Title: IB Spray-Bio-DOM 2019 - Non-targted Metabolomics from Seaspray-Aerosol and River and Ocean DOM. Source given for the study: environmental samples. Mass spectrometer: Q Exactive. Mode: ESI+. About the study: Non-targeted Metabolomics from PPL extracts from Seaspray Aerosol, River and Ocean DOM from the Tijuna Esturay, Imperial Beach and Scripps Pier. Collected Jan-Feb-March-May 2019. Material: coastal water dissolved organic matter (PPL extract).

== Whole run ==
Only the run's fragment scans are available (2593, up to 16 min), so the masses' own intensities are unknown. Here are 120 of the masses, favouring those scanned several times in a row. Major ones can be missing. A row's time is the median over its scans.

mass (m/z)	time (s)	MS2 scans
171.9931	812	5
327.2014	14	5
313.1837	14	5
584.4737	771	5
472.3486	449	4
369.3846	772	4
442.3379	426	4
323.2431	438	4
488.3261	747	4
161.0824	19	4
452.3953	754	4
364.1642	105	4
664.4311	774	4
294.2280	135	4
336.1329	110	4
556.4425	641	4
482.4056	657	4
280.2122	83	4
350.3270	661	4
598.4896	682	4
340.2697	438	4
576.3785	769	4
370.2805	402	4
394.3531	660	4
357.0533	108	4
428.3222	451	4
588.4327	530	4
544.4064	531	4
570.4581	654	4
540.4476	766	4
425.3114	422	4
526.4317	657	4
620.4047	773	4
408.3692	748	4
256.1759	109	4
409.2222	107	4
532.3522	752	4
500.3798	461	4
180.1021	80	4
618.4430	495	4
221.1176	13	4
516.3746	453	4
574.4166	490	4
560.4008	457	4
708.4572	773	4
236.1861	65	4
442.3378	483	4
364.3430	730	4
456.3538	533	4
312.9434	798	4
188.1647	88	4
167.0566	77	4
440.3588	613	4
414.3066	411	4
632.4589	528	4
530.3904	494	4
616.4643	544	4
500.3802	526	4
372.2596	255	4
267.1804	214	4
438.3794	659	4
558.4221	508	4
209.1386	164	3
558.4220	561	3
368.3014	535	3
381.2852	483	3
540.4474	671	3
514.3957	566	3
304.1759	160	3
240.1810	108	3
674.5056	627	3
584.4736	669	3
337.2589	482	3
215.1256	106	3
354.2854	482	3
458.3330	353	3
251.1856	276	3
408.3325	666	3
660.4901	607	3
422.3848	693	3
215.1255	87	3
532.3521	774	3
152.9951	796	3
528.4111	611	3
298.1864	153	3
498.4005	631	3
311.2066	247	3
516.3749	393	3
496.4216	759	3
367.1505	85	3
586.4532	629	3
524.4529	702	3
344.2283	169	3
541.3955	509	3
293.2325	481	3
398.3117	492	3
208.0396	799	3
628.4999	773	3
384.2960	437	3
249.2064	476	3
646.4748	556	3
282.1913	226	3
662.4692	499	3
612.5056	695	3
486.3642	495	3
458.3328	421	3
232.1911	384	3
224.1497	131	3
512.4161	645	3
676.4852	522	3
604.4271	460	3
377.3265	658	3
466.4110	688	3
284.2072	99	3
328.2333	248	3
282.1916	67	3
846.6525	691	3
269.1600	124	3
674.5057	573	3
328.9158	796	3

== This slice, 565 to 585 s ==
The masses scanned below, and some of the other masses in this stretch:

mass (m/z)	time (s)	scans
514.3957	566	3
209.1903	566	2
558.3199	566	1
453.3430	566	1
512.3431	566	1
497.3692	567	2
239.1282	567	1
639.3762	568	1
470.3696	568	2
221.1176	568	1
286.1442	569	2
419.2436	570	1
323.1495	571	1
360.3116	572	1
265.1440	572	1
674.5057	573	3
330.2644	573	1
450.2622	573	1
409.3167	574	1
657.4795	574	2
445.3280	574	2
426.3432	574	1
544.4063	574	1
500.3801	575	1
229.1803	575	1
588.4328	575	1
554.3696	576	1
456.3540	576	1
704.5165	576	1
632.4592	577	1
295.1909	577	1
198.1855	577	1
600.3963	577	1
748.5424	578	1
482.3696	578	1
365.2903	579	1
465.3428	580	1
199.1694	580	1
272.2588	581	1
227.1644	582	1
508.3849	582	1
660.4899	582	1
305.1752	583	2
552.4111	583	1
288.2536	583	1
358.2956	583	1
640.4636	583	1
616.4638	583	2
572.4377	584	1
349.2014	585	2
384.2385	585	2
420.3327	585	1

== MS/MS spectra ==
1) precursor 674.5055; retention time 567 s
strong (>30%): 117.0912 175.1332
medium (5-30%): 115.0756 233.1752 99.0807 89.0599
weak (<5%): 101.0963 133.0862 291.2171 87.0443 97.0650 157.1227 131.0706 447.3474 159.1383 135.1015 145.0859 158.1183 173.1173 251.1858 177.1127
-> [M+NH4]+ of C33H68O12, probably PPG (11), CC(O)COC(C)COC(C)COC(C)COC(C)COC(C)COC(C)COC(C)COC(C)COC(C)COC(C)CO. Estimated probability 0.71. Likely class: Organooxygen compounds.
Candidates for C33H68O12 [M+NH4]+, with the chance of each: PPG (11), CC(O)COC(C)COC(C)COC(C)COC(C)COC(C)COC(C)COC(C)COC(C)COC(C)COC(C)CO 0.71 | none of these 0.29
Peaks: 89.0599 = C4H9O2+ | 99.0807 = C6H11O+ | 101.0963 = C6H13O+ | 115.0756 = C6H11O2+ | 117.0912 = C6H13O2+ | 175.1332 = C9H19O3+ | 233.1752 = C12H25O4+

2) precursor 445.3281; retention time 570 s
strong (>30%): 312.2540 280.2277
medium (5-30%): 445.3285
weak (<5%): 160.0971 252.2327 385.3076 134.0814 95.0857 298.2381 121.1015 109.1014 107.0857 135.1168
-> Ion C23H45N2O6+, likely [M+H]+ of C23H44N2O6; structure open. Estimated probability 0.89.
Peaks: 280.2277 = C17H30NO2+ | 312.2540 = C18H34NO3+ | 445.3285 = precursor

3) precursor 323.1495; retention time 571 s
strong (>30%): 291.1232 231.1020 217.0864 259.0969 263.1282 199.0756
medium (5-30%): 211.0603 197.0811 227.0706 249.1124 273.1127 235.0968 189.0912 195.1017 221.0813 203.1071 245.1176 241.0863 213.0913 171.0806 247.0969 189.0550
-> [M+H]+ of C17H22O6; a weak lead is COC(=O)CCC(C)=CCC1=C(C)C(=O)C(OC)=C(OC)C1=O or something close to it. Estimated probability 0.51.
Candidates for C17H22O6 [M+H]+, with the chance of each: COC(=O)CCC(C)=CCC1=C(C)C(=O)C(OC)=C(OC)C1=O 0.35 | COC(=O)C1CCC(C2=C(C)C(=O)C(OC)=C(OC)C2=O)CC1 0.03 | none of these 0.62
Peaks: 171.0806 = C12H11O+ | 189.0550 = C11H9O3+ | 189.0912 = C12H13O2+ | 195.1017 = C11H15O3+ | 197.0811 = C10H13O4+ | 203.1071 = C13H15O2+ | 211.0603 = C10H11O5+ | 213.0913 = C14H13O2+ | 217.0864 = C13H13O3+ | 221.0813 = C12H13O4+ | 227.0706 = C14H11O3+ | 231.1020 = C14H15O3+ (loss of C3H8O3) | 235.0968 = C13H15O4+ (loss of C4H8O2) | 241.0863 = C15H13O3+ | 245.1176 = C15H17O3+ (loss of C2H6O3) | 247.0969 = C14H15O4+ (loss of C3H8O2) | 249.1124 = C14H17O4+ (loss of C3H6O2) | 259.0969 = C15H15O4+ | 263.1282 = C15H19O4+ (loss of C2H4O2) | 273.1127 = C16H17O4+ | 291.1232 = C16H19O5+ (loss of CH4O)

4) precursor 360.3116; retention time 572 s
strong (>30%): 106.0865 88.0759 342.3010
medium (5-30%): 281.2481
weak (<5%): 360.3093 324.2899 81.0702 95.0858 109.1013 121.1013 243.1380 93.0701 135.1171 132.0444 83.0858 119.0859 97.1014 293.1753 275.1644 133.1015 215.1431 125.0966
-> [M+H]+ of C20H41NO4; a weak lead is 16-hydroxy-N,N-bis(2-hydroxyethyl)hexadecanamide, O=C(CCCCCCCCCCCCCCCO)N(CCO)CCO or something close to it. Estimated probability 0.52.
Peaks: 88.0759 = C4H10NO+ | 106.0865 = C4H12NO2+ | 281.2481 = C18H33O2+ | 342.3010 = C20H40NO3+ (loss of H2O) | 360.3093 = precursor

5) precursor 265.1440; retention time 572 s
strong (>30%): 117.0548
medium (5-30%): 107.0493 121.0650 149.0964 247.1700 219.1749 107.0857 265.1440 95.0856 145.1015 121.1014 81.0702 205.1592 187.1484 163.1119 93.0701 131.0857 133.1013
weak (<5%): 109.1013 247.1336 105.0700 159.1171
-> The ion is C15H21O4+. Estimated probability 1.00.
Peaks: 81.0702 = C6H9+ | 93.0701 = C7H9+ | 95.0856 = C7H11+ | 105.0700 = C8H9+ | 107.0493 = C7H7O+ | 107.0857 = C8H11+ | 109.1013 = C8H13+ | 117.0548 = C5H9O3+ | 121.0650 = C8H9O+ | 121.1014 = C9H13+ | 131.0857 = C10H11+ | 145.1015 = C11H13+ | 149.0964 = C10H13O+ | 159.1171 = C12H15+ | 163.1119 = C11H15O+ | 187.1484 = C14H19+ (loss of CH2O4) | 247.1336 = C15H19O3+ (loss of H2O) | 265.1440 = precursor

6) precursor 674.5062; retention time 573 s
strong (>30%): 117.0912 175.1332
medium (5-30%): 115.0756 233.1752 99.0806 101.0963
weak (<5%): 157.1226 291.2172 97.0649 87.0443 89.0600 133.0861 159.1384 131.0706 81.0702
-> [M+NH4]+ of C33H68O12, probably PPG (11), CC(O)COC(C)COC(C)COC(C)COC(C)COC(C)COC(C)COC(C)COC(C)COC(C)COC(C)CO. Estimated probability 0.71. Likely class: Organooxygen compounds.
Candidates for C33H68O12 [M+NH4]+, with the chance of each: PPG (11), CC(O)COC(C)COC(C)COC(C)COC(C)COC(C)COC(C)COC(C)COC(C)COC(C)COC(C)CO 0.71 | none of these 0.29
Peaks: 99.0806 = C6H11O+ | 101.0963 = C6H13O+ | 115.0756 = C6H11O2+ | 117.0912 = C6H13O2+ | 175.1332 = C9H19O3+ | 233.1752 = C12H25O4+

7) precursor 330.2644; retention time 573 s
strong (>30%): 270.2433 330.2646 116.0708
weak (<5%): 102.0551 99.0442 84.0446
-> The ion is C18H36NO4+. Estimated probability 1.00.
Candidates for C18H35NO4 [M+H]+, with the chance of each: 3-[2-carboxyethyl(dodecyl)amino]propanoic acid, CCCCCCCCCCCCN(CCC(=O)O)CCC(=O)O 0.07 | CCCCCCCCCCCCNC(C(=O)O)C(C)OC(C)=O 0.05 | none of these 0.88
Peaks: 116.0708 = C5H10NO2+ | 270.2433 = C16H32NO2+ (loss of C2H4O2) | 330.2646 = precursor

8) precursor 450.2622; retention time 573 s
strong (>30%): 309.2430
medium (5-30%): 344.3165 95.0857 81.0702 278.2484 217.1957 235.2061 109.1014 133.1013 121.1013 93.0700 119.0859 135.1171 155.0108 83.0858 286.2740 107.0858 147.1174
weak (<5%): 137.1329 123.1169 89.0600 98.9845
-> [M+H]+ of LPE 16:2, C21H40NO7P (rule-based lipid annotation).
Peaks: 81.0702 = C6H9+ | 83.0858 = C6H11+ | 89.0600 = C4H9O2+ | 93.0700 = C7H9+ | 95.0857 = C7H11+ | 98.9845 = H4O4P+ | 107.0858 = C8H11+ | 109.1014 = C8H13+ | 119.0859 = C9H11+ | 121.1013 = C9H13+ | 123.1169 = C9H15+ | 135.1171 = C10H15+ | 137.1329 = C10H17+ | 147.1174 = C11H15+ | 155.0108 = C3H8O5P+ | 217.1957 = C16H25+ | 235.2061 = C16H27O+ | 278.2484 = C18H32NO+ | 286.2740 = C17H36NO2+ | 309.2430 = C19H33O3+

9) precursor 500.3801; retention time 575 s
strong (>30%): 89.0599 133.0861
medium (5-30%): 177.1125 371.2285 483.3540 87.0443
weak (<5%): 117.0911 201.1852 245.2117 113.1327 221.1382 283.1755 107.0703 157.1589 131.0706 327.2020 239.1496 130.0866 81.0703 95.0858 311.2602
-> Ion C24H54NO9+, likely [M+NH4]+ of C24H50O9; structure open. Estimated probability 1.00. Likely class: Organooxygen compounds.
Candidates for C24H50O9 [M+NH4]+, with the chance of each: CCCCCCCCOCCOCCOCCOCCOCCOCCOCCOCCO 0.47 | CCCCC(CC)COCCOCCOCCOCCOCCOCCOCCOCCO 0.05 | none of these 0.48
Peaks: 87.0443 = C4H7O2+ | 89.0599 = C4H9O2+ | 117.0911 = C6H13O2+ | 177.1125 = C8H17O4+ | 201.1852 = C12H25O2+ | 371.2285 = C16H35O9+ | 483.3540 = C24H51O9+ (loss of NH3)

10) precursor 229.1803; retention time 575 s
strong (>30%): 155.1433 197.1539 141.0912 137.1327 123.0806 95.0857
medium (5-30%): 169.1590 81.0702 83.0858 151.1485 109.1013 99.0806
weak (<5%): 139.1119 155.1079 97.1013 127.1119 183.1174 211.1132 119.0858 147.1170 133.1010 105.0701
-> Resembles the [M+H]+ spectrum of Methyl jasmonate (CCC=CCC1C(=O)CCC1CC(=O)OC, m/z 225.1485); the precursor differs by +H4. Ion C13H25O3+, neutral C13H24O3. The scaffold is a hypothesis.
Peaks: 81.0702 = C6H9+ | 83.0858 = C6H11+ | 95.0857 = C7H11+ | 97.1013 = C7H13+ | 99.0806 = C6H11O+ | 105.0701 = C8H9+ | 109.1013 = C8H13+ | 119.0858 = C9H11+ | 123.0806 = C8H11O+ | 127.1119 = C8H15O+ | 137.1327 = C10H17+ (loss of C3H8O3) | 141.0912 = C8H13O2+ (loss of C5H12O) | 147.1170 = C11H15+ | 151.1485 = C11H19+ (loss of C2H6O3) | 155.1079 = C9H15O2+ (loss of C4H10O) | 155.1433 = C10H19O+ (loss of C3H6O2) | 169.1590 = C11H21O+ (loss of C2H4O2) | 197.1539 = C12H21O2+ (loss of CH4O)

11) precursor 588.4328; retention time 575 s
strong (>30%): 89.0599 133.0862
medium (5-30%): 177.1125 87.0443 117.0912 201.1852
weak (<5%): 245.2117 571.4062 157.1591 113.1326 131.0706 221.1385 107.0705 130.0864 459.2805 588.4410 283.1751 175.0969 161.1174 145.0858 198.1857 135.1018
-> Ion C28H62NO11+, likely [M+NH4]+ of C28H58O11; structure open. Estimated probability 0.95.
Candidates for C28H58O11 [M+NH4]+, with the chance of each: CCCCCCCCOCCOCCOCCOCCOCCOCCOCCOCCOCCOCCO 0.35 | CCCCC(CC)COCCOCCOCCOCCOCCOCCOCCOCCOCCOCCO 0.07 | none of these 0.58
Peaks: 87.0443 = C4H7O2+ | 89.0599 = C4H9O2+ | 117.0912 = C6H13O2+ | 157.1591 = C10H21O+ | 177.1125 = C8H17O4+ | 201.1852 = C12H25O2+ | 245.2117 = C14H29O3+ | 571.4062 = C28H59O11+ (loss of NH3)

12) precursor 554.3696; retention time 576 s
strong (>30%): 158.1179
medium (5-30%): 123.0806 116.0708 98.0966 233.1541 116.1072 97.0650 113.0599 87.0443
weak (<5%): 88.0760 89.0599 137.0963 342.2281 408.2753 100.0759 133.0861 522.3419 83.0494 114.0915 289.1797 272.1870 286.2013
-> The ion is C30H52NO8+. Estimated probability 0.98. Likely class: Organooxygen compounds.
Peaks: 87.0443 = C4H7O2+ | 97.0650 = C6H9O+ | 98.0966 = C6H12N+ | 113.0599 = C6H9O2+ | 116.0708 = C5H10NO2+ | 116.1072 = C6H14NO+ | 123.0806 = C8H11O+ | 158.1179 = C8H16NO2+ | 233.1541 = C15H21O2+

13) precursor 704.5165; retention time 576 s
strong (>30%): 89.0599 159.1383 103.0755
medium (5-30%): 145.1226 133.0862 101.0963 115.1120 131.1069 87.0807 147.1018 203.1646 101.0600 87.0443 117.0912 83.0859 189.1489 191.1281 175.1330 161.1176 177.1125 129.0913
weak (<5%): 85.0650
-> Ion C34H74NO13+, likely [M+NH4]+ of C34H70O13; structure open. Estimated probability 0.94. Likely class: Organooxygen compounds.
Peaks: 83.0859 = C6H11+ | 87.0443 = C4H7O2+ | 87.0807 = C5H11O+ | 89.0599 = C4H9O2+ | 101.0600 = C5H9O2+ | 101.0963 = C6H13O+ | 103.0755 = C5H11O2+ | 115.1120 = C7H15O+ | 117.0912 = C6H13O2+ | 129.0913 = C7H13O2+ | 131.1069 = C7H15O2+ | 145.1226 = C8H17O2+ | 147.1018 = C7H15O3+ | 159.1383 = C9H19O2+ | 161.1176 = C8H17O3+ | 175.1330 = C9H19O3+ | 177.1125 = C8H17O4+ | 189.1489 = C10H21O3+ | 191.1281 = C9H19O4+ | 203.1646 = C11H23O3+

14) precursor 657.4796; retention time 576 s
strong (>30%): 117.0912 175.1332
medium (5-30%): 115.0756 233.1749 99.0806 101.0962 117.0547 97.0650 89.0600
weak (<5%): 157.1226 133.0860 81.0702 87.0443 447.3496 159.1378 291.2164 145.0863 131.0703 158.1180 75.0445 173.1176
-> Elutes with scan 1, and the two masses fit one molecule, C33H68O12, as [M+NH4]+ there and [M+H]+ here. [M+H]+ of C33H68O12, probably PPG (11), CC(O)COC(C)COC(C)COC(C)COC(C)COC(C)COC(C)COC(C)COC(C)COC(C)COC(C)CO. Estimated probability 0.89. Likely class: Organooxygen compounds.
Candidates for C33H68O12 [M+H]+, with the chance of each: PPG (11), CC(O)COC(C)COC(C)COC(C)COC(C)COC(C)COC(C)COC(C)COC(C)COC(C)COC(C)CO 0.89 | none of these 0.11
Peaks: 89.0600 = C4H9O2+ | 97.0650 = C6H9O+ | 99.0806 = C6H11O+ | 101.0962 = C6H13O+ | 115.0756 = C6H11O2+ | 117.0547 = C5H9O3+ | 117.0912 = C6H13O2+ | 157.1226 = C9H17O2+ | 175.1332 = C9H19O3+ | 233.1749 = C12H25O4+

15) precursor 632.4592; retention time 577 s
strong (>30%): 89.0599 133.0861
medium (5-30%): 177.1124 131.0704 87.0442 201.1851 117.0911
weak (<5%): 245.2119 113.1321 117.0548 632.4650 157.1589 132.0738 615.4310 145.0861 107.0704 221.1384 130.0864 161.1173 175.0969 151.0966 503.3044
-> Tentatively CCCCCCCCOCCOCCOCCOCCOCCOCCOCCOCCOCCOCCOCCO (C30H62O12, [M+NH4]+). Estimated probability 0.59. Likely class: Organooxygen compounds.
Candidates for C30H62O12 [M+NH4]+, with the chance of each: CCCCCCCCOCCOCCOCCOCCOCCOCCOCCOCCOCCOCCOCCO 0.59 | none of these 0.41
Peaks: 87.0442 = C4H7O2+ | 89.0599 = C4H9O2+ | 117.0911 = C6H13O2+ | 131.0704 = C6H11O3+ | 177.1124 = C8H17O4+ | 201.1851 = C12H25O2+ | 245.2119 = C14H29O3+ | 632.4650 = precursor

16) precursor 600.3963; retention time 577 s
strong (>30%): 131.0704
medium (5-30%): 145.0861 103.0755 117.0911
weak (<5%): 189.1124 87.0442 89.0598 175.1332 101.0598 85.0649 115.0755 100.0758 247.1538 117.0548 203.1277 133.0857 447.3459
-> Ion C28H58NO12+, likely [M+NH4]+ of C28H54O12; structure open. Estimated probability 0.87.
Peaks: 103.0755 = C5H11O2+ | 117.0911 = C6H13O2+ | 131.0704 = C6H11O3+ | 145.0861 = C7H13O3+ | 189.1124 = C9H17O4+

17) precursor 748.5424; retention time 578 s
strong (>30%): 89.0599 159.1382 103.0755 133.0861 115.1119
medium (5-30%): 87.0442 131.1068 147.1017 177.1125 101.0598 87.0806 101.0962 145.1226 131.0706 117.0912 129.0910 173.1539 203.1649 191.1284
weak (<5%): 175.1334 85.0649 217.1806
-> Ion C36H78NO14+, likely [M+NH4]+ of C36H74O14; structure open. Estimated probability 0.80.
Peaks: 87.0442 = C4H7O2+ | 87.0806 = C5H11O+ | 89.0599 = C4H9O2+ | 101.0598 = C5H9O2+ | 101.0962 = C6H13O+ | 103.0755 = C5H11O2+ | 115.1119 = C7H15O+ | 117.0912 = C6H13O2+ | 129.0910 = C7H13O2+ | 131.0706 = C6H11O3+ | 131.1068 = C7H15O2+ | 145.1226 = C8H17O2+ | 147.1017 = C7H15O3+ | 159.1382 = C9H19O2+ | 173.1539 = C10H21O2+ | 175.1334 = C9H19O3+ | 177.1125 = C8H17O4+ | 191.1284 = C9H19O4+ | 203.1649 = C11H23O3+

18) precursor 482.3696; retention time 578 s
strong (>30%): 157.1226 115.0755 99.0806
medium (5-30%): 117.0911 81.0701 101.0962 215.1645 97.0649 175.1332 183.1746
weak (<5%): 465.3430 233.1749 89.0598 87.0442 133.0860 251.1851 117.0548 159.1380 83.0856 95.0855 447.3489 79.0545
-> Ion C24H52NO8+, likely [M+NH4]+ of C24H48O8; structure open. Estimated probability 0.98.
Candidates for C24H48O8 [M+NH4]+, with the chance of each: C=CCOCC(C)OCC(C)OCC(C)OCC(C)OCC(C)OCC(C)OCC(C)O (in silico) 0.16 | 1,5,9,13,17,21,25,29-octaoxacyclodotriacontane, C1COCCCOCCCOCCCOCCCOCCCOCCCOCCCOC1 0.05 | CCC(C)(C)C(=O)OCCCOCCCOCCCOCCCOCCCOCCCO 0.05 | none of these 0.74
Peaks: 81.0701 = C6H9+ | 97.0649 = C6H9O+ | 99.0806 = C6H11O+ | 101.0962 = C6H13O+ | 115.0755 = C6H11O2+ | 117.0911 = C6H13O2+ | 157.1226 = C9H17O2+ | 175.1332 = C9H19O3+ | 183.1746 = C12H23O+ | 215.1645 = C12H23O3+ | 465.3430 = C24H49O8+ (loss of NH3)

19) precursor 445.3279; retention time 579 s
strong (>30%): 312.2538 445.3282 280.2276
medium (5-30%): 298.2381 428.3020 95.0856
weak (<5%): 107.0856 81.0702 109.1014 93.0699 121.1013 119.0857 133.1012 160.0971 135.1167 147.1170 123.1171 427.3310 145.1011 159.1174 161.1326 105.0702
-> The ion is C23H45N2O6+. Estimated probability 0.93.
Peaks: 81.0702 = C6H9+ | 95.0856 = C7H11+ | 107.0856 = C8H11+ | 109.1014 = C8H13+ | 280.2276 = C17H30NO2+ | 298.2381 = C17H32NO3+ | 312.2538 = C18H34NO3+ | 428.3020 = C23H42NO6+ (loss of NH3) | 445.3282 = precursor

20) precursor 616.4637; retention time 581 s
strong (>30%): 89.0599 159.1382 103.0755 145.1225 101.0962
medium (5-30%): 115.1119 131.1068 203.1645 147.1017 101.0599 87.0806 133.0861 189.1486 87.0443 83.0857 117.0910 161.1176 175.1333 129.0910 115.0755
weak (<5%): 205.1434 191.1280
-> Ion C30H66NO11+, likely [M+NH4]+ of C30H62O11; structure open. Estimated probability 0.90. Likely class: Organooxygen compounds. This scan alone may not settle the call.
Peaks: 83.0857 = C6H11+ | 87.0443 = C4H7O2+ | 87.0806 = C5H11O+ | 89.0599 = C4H9O2+ | 101.0599 = C5H9O2+ | 101.0962 = C6H13O+ | 103.0755 = C5H11O2+ | 115.0755 = C6H11O2+ | 115.1119 = C7H15O+ | 117.0910 = C6H13O2+ | 129.0910 = C7H13O2+ | 131.1068 = C7H15O2+ | 145.1225 = C8H17O2+ | 147.1017 = C7H15O3+ | 159.1382 = C9H19O2+ | 161.1176 = C8H17O3+ | 175.1333 = C9H19O3+ | 189.1486 = C10H21O3+ | 191.1280 = C9H19O4+ | 203.1645 = C11H23O3+ | 205.1434 = C10H21O4+

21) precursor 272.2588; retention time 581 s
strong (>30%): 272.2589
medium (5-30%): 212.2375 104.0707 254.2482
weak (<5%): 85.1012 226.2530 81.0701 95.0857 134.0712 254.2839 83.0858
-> Ion C16H34NO2+, likely [M+H]+ of C16H33NO2; structure open. Estimated probability 0.99.
Peaks: 85.1012 = C6H13+ | 104.0707 = C4H10NO2+ | 212.2375 = C14H30N+ (loss of C2H4O2) | 226.2530 = C15H32N+ (loss of CH2O2) | 254.2482 = C16H32NO+ (loss of H2O) | 272.2589 = precursor

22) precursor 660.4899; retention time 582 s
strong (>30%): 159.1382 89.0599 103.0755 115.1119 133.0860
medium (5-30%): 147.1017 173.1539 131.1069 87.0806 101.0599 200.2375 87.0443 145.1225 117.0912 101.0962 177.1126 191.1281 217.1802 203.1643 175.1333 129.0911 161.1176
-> [M+NH4]+ of C32H66O12; a weak lead is CCCCCCCCOCCCCOCCOCCOCCOCCOCCOCCOCCOCCOCCOCCO or something close to it. Estimated probability 0.51. Likely class: Organooxygen compounds.
Peaks: 87.0443 = C4H7O2+ | 87.0806 = C5H11O+ | 89.0599 = C4H9O2+ | 101.0599 = C5H9O2+ | 101.0962 = C6H13O+ | 103.0755 = C5H11O2+ | 115.1119 = C7H15O+ | 117.0912 = C6H13O2+ | 129.0911 = C7H13O2+ | 131.1069 = C7H15O2+ | 145.1225 = C8H17O2+ | 147.1017 = C7H15O3+ | 159.1382 = C9H19O2+ | 161.1176 = C8H17O3+ | 173.1539 = C10H21O2+ | 175.1333 = C9H19O3+ | 177.1126 = C8H17O4+ | 191.1281 = C9H19O4+ | 200.2375 = C13H30N+ | 203.1643 = C11H23O3+ | 217.1802 = C12H25O3+

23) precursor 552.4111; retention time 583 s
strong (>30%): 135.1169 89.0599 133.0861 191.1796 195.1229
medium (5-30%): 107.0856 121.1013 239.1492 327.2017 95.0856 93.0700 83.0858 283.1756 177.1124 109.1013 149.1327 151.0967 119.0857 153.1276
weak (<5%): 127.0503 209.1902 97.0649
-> Tentative composition C28H58NO9+. Estimated probability 0.64.
Peaks: 83.0858 = C6H11+ | 89.0599 = C4H9O2+ | 93.0700 = C7H9+ | 95.0856 = C7H11+ | 107.0856 = C8H11+ | 109.1013 = C8H13+ | 119.0857 = C9H11+ | 121.1013 = C9H13+ | 135.1169 = C10H15+ | 149.1327 = C11H17+ | 151.0967 = C6H15O4+ | 153.1276 = C10H17O+ | 177.1124 = C8H17O4+ | 191.1796 = C14H23+ | 195.1229 = C8H19O5+ | 239.1492 = C10H23O6+ | 283.1756 = C12H27O7+ | 327.2017 = C14H31O8+

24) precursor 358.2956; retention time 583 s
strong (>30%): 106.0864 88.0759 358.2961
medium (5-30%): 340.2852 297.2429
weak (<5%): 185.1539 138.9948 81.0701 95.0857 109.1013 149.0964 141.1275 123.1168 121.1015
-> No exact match. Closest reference: Lauryl diethanolamide, CCCCCCCCCCCC(=O)N(CCO)CCO ([M+H]+ 288.2533), shifted by +70.0419 (+C4H6O). So [M+H]+ of C20H39NO4. The link is tentative.
Peaks: 81.0701 = C6H9+ | 88.0759 = C4H10NO+ | 95.0857 = C7H11+ | 106.0864 = C4H12NO2+ | 109.1013 = C8H13+ | 141.1275 = C9H17O+ | 297.2429 = C18H33O3+ (loss of C2H7NO) | 340.2852 = C20H38NO3+ (loss of H2O) | 358.2961 = precursor

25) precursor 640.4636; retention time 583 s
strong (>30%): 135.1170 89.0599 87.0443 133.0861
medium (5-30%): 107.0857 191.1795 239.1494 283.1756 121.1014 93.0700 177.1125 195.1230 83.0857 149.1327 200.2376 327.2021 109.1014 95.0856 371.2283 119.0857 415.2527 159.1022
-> Tentative composition C32H66NO11+. The call may need more than this one scan. Estimated probability 0.79.
Peaks: 83.0857 = C6H11+ | 87.0443 = C4H7O2+ | 89.0599 = C4H9O2+ | 93.0700 = C7H9+ | 95.0856 = C7H11+ | 107.0857 = C8H11+ | 109.1014 = C8H13+ | 119.0857 = C9H11+ | 121.1014 = C9H13+ | 135.1170 = C10H15+ | 149.1327 = C11H17+ | 159.1022 = C8H15O3+ | 177.1125 = C8H17O4+ | 191.1795 = C14H23+ | 195.1230 = C8H19O5+ | 200.2376 = C13H30N+ | 239.1494 = C10H23O6+ | 283.1756 = C12H27O7+ | 327.2021 = C14H31O8+ | 371.2283 = C16H35O9+

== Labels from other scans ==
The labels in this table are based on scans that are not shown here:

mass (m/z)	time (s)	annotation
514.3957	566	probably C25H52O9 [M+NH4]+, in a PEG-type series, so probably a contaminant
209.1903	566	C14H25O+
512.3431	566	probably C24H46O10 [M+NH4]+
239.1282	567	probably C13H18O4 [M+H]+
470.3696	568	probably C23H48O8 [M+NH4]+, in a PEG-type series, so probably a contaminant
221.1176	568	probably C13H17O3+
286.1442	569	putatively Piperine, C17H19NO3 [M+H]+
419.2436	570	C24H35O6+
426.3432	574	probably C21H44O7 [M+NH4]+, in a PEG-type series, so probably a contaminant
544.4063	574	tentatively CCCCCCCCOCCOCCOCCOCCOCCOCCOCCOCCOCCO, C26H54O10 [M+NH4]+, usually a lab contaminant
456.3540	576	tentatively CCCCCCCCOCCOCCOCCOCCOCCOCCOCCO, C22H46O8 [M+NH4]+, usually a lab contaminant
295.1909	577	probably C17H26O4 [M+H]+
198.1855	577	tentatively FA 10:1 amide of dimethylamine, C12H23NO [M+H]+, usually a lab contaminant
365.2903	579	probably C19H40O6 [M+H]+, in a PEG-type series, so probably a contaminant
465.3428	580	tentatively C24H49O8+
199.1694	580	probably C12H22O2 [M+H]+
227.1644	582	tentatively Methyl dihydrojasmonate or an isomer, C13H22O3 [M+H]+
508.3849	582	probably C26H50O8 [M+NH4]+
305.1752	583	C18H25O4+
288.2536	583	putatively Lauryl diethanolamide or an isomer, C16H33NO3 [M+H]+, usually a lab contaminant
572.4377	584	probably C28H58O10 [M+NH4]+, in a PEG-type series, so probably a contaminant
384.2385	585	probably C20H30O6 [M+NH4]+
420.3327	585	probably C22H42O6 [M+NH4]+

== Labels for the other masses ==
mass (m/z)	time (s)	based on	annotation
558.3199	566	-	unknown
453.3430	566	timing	probably [M+H]+ of the molecule that gives 470.3696 (C23H48O8), in a PEG-type series, so probably a contaminant
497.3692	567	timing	probably [M+H]+ of the molecule that gives 514.3957 (C25H52O9), in a PEG-type series, so probably a contaminant
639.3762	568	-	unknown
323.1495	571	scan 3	tentatively COC(=O)CCC(C)=CCC1=C(C)C(=O)C(OC)=C(OC)C1=O or an isomer, C17H22O6 [M+H]+
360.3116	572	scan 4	tentatively 16-hydroxy-N,N-bis(2-hydroxyethyl)hexadecanamide or an isomer, C20H41NO4 [M+H]+
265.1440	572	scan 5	C15H21O4+
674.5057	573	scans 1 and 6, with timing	probably [M+NH4]+ of the molecule that gives 657.4795 (likely PPG (11)), usually a lab contaminant
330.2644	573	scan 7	C18H36NO4+
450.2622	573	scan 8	LPE 16:2, C21H40NO7P [M+H]+
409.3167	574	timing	probably [M+H]+ of the molecule that gives 426.3432 (C21H44O7), in a PEG-type series, so probably a contaminant
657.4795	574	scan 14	likely PPG (11), C33H68O12 [M+H]+, usually a lab contaminant
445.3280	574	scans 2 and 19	probably C23H44N2O6 [M+H]+
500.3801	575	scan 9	probably C24H50O9 [M+NH4]+
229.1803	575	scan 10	probably C13H24O3 [M+H]+
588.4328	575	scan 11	probably C28H58O11 [M+NH4]+
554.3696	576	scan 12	C30H52NO8+
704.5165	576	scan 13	probably C34H70O13 [M+NH4]+
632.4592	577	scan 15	tentatively CCCCCCCCOCCOCCOCCOCCOCCOCCOCCOCCOCCOCCOCCO, C30H62O12 [M+NH4]+, usually a lab contaminant
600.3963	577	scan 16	probably C28H54O12 [M+NH4]+
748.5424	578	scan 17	probably C36H74O14 [M+NH4]+
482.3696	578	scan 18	probably C24H48O8 [M+NH4]+
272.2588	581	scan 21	probably C16H33NO2 [M+H]+
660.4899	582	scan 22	tentatively CCCCCCCCOCCCCOCCOCCOCCOCCOCCOCCOCCOCCOCCOCCO or an isomer, C32H66O12 [M+NH4]+, usually a lab contaminant
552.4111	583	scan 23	tentatively C28H58NO9+
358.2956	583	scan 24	probably C20H39NO4 [M+H]+
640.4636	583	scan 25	tentatively C32H66NO11+
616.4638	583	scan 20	probably C30H62O11 [M+NH4]+, in a PEG-type series, so probably a contaminant
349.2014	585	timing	probably [M+H-H2O]+ of the molecule that gives 384.2385 (C20H30O6)

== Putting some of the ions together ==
- At 566 s, 2 masses probably come from one molecule, C25H52O9, in a PEG-type series, so probably a contaminant: 514.3957 [M+NH4]+ and 497.3692 [M+H]+.
- At 568 s, 2 masses probably come from one molecule, C23H48O8, in a PEG-type series, so probably a contaminant: 470.3696 [M+NH4]+ and 453.3430 [M+H]+.
- At 574 s, 2 masses probably come from one molecule, likely PPG (11) (C33H68O12), usually a lab contaminant: 657.4795 [M+H]+ and 674.5057 [M+NH4]+.
- At 574 s, 2 masses probably come from one molecule, C21H44O7, in a PEG-type series, so probably a contaminant: 426.3432 [M+NH4]+ and 409.3167 [M+H]+.
- At 585 s, 2 masses probably come from one molecule, C20H30O6: 384.2385 [M+NH4]+ and 349.2014 [M+H-H2O]+.